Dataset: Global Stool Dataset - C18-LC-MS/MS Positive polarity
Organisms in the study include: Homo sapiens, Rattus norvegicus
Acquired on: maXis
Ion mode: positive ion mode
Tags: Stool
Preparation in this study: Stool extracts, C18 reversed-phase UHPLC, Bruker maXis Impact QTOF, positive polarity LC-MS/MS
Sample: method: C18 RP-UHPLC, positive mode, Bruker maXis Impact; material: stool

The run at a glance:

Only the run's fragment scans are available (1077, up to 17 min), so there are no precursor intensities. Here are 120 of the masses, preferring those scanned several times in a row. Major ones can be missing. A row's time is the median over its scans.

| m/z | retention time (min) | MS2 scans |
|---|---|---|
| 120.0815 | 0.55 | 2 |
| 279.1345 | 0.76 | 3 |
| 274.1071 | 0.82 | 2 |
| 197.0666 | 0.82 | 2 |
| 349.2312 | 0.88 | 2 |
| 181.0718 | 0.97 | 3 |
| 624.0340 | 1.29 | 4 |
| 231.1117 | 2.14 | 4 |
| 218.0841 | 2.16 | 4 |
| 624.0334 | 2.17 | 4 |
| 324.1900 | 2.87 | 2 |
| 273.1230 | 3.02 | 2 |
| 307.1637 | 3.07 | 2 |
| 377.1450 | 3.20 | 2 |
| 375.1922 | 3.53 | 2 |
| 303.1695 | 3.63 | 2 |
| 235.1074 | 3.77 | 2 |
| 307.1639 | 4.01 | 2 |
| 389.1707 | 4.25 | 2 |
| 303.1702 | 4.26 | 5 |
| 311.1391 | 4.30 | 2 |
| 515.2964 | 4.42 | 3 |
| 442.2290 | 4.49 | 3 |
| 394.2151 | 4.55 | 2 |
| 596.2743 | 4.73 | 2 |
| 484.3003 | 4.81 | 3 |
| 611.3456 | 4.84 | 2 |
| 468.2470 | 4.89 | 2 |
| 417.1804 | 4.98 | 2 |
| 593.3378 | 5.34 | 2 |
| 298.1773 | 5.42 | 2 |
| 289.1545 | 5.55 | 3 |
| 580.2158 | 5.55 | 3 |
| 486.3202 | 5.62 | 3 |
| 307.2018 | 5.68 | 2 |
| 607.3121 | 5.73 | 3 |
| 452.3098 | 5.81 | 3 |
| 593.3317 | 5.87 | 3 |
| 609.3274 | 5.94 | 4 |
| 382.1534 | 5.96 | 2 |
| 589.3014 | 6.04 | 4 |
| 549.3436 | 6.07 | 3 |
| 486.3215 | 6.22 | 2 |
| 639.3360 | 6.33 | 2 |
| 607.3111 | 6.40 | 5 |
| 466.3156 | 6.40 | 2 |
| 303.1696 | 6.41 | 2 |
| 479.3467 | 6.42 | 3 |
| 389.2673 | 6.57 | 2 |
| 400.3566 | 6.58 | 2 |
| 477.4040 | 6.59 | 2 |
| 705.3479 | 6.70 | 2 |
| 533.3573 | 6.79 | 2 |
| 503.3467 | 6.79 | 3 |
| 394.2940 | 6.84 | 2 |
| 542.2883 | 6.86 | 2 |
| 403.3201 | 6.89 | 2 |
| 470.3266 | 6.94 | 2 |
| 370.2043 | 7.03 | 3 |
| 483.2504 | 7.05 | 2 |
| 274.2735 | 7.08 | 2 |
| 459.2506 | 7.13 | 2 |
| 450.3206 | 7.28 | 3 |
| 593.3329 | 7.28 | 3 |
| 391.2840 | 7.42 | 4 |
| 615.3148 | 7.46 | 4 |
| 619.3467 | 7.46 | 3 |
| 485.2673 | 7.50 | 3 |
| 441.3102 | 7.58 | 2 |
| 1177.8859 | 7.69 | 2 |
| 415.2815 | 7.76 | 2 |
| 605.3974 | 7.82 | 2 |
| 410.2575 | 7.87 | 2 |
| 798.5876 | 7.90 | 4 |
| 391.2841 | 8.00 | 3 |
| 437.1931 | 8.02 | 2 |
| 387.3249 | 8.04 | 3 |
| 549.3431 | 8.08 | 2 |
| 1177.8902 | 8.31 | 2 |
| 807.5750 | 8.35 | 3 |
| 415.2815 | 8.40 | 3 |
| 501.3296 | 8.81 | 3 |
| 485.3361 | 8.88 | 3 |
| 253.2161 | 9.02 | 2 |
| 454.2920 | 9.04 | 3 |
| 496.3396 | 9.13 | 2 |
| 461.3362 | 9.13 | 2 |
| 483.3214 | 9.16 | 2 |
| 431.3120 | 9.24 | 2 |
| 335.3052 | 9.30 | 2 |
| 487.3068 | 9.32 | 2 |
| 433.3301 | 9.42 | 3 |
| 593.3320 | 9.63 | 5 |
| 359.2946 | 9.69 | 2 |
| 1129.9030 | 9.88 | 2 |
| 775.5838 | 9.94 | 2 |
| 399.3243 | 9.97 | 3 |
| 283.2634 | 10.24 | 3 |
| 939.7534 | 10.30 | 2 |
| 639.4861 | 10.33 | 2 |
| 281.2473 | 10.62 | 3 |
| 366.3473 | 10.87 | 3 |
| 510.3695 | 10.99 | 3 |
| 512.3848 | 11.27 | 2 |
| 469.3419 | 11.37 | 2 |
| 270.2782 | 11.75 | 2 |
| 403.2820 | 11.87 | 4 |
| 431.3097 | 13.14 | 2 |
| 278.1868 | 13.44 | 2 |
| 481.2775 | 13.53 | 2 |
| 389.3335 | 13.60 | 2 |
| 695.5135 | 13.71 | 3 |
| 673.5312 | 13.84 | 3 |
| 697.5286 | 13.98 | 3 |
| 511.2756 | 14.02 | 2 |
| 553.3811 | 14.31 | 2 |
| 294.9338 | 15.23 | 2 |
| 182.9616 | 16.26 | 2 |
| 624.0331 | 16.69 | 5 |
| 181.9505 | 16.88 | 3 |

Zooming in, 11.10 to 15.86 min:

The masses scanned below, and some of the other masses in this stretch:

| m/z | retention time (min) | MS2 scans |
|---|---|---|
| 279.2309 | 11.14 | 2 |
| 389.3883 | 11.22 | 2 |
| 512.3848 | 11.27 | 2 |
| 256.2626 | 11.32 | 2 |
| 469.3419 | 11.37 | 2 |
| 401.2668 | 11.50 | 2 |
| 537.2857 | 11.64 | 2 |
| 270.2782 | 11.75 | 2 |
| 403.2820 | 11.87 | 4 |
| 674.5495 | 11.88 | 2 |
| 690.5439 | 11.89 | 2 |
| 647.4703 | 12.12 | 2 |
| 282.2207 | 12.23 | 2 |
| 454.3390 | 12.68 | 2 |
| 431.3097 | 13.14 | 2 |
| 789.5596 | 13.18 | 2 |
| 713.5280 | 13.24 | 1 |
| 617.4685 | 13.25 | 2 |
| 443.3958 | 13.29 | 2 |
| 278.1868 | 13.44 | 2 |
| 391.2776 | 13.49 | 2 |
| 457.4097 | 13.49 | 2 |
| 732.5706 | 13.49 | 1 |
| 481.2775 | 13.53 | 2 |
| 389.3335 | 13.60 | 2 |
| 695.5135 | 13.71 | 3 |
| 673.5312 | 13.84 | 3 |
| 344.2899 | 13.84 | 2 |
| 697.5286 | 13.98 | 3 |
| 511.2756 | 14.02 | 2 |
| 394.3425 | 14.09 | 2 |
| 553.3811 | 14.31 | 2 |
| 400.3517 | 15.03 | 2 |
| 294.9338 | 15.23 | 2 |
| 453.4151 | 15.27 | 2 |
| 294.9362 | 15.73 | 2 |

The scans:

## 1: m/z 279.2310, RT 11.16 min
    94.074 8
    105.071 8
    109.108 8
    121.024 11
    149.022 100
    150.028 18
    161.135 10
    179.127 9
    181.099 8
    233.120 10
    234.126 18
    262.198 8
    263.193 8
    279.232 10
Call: The ion is C18H31O2+. A better scan would help confirm this. Some main peaks are unassigned, so the spectrum may be mixed.

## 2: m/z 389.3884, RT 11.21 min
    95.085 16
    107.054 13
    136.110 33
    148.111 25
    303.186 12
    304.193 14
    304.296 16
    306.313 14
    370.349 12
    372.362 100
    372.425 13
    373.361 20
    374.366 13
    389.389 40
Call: Tentative composition C26H49N2+.

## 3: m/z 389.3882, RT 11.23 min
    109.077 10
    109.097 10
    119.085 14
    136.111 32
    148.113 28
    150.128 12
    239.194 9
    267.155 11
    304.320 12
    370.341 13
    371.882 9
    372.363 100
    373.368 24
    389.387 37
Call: Tentative composition C26H49N2+.
Annotated peaks:
389.387 precursor
372.363 C26H46N+ loss of NH3
150.128 C10H16N+
136.111 C9H14N+
119.085 C9H11+

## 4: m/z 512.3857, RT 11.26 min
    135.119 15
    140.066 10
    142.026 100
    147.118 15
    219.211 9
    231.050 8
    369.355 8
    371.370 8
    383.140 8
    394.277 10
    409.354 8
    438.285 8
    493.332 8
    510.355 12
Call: The ion is C29H55NO4P+. A better scan would help confirm this.
Annotated peaks:
219.211 C16H27+

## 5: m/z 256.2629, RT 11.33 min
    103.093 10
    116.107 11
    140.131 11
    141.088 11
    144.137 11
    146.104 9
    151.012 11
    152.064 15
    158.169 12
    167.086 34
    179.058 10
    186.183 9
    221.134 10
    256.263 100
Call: Tentative composition C16H34NO+. A better scan would help confirm this.

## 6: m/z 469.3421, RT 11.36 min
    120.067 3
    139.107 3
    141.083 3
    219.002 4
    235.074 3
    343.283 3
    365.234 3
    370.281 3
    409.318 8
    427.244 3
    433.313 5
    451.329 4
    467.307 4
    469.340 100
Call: Tentative composition C29H45N2O3+.

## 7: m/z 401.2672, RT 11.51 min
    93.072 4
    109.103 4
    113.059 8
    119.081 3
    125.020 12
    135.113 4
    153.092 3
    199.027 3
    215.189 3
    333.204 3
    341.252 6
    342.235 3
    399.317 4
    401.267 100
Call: Neutral losses: C5H8 to 333.204.

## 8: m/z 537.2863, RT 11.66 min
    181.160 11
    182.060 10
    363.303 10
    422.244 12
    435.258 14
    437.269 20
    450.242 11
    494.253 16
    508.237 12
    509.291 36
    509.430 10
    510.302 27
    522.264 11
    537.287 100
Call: Neutral losses: CO to 509.291.

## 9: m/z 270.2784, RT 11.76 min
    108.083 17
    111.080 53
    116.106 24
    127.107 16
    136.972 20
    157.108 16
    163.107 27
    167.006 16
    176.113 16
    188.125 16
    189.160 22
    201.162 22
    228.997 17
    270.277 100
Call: Tentative composition C17H36NO+. Some main peaks are unassigned, so the spectrum may be mixed.

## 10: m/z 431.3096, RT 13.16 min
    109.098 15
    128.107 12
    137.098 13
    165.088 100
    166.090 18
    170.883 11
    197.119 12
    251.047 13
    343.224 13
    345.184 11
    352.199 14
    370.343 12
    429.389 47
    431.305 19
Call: Small ions: 128.107 C7H14NO+.

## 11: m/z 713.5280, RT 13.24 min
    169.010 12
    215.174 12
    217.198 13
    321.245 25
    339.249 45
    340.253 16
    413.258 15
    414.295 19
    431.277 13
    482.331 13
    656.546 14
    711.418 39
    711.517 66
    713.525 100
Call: Unknown.

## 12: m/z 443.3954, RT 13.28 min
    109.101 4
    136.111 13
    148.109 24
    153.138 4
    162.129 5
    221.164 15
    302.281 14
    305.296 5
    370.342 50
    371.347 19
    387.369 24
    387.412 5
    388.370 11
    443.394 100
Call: Candidate ion formulas, none certain: C24H51N4O3+, score 0.08. Small ions: 153.138 C9H17N2+, 136.111 C9H14N+, 109.101 C8H13+.

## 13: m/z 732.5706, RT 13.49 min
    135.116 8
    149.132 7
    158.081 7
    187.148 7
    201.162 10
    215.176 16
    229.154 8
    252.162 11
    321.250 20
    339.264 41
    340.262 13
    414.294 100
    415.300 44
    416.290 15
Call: Small ions: 149.132 C11H17+, 135.116 C10H15+.

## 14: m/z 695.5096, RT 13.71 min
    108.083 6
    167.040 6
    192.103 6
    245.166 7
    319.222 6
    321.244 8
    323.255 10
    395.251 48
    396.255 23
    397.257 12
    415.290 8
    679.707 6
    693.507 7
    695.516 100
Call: Not annotated.

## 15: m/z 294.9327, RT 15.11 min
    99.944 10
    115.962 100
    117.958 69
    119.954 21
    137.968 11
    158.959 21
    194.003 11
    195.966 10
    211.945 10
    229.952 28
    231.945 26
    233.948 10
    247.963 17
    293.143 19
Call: Reads as inorganic or metal-containing ion.

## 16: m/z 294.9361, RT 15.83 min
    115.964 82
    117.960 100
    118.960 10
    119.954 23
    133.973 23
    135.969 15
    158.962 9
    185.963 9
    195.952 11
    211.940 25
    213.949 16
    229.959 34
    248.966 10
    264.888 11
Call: Reads as salt cluster ion.

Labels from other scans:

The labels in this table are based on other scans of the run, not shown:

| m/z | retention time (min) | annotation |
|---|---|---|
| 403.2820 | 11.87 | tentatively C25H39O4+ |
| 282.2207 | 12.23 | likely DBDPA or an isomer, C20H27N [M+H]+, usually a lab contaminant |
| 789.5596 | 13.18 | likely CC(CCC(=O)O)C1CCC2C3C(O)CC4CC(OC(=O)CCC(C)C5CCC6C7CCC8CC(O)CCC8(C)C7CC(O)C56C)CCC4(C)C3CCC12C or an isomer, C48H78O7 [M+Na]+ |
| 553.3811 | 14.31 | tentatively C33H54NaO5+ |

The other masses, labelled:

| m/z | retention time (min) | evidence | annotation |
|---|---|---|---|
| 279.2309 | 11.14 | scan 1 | probably C18H31O2+ (the spectrum may be mixed) |
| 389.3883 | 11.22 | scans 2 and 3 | tentatively C26H49N2+ |
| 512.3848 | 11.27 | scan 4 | probably C29H55NO4P+ |
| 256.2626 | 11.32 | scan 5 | tentatively C16H34NO+ |
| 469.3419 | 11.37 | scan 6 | tentatively C29H45N2O3+ |
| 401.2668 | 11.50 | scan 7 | no label |
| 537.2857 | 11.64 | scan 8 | no label |
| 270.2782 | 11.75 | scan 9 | tentatively C17H36NO+ (the spectrum may be mixed) |
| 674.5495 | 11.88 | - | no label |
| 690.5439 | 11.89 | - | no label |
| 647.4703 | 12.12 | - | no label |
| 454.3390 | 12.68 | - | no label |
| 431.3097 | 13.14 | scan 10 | no label |
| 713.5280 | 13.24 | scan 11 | no label |
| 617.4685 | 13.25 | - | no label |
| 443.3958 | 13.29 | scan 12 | no label |
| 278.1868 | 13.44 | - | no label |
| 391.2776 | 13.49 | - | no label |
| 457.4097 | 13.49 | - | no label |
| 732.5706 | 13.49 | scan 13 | no label |
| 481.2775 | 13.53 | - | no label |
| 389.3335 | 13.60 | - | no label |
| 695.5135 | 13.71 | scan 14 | no label |
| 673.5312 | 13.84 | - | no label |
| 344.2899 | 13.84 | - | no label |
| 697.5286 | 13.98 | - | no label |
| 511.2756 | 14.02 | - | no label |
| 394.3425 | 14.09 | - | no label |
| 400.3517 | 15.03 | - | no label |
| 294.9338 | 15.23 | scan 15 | probably an inorganic or metal-containing ion |
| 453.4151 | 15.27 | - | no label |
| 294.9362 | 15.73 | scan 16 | probably a salt cluster ion |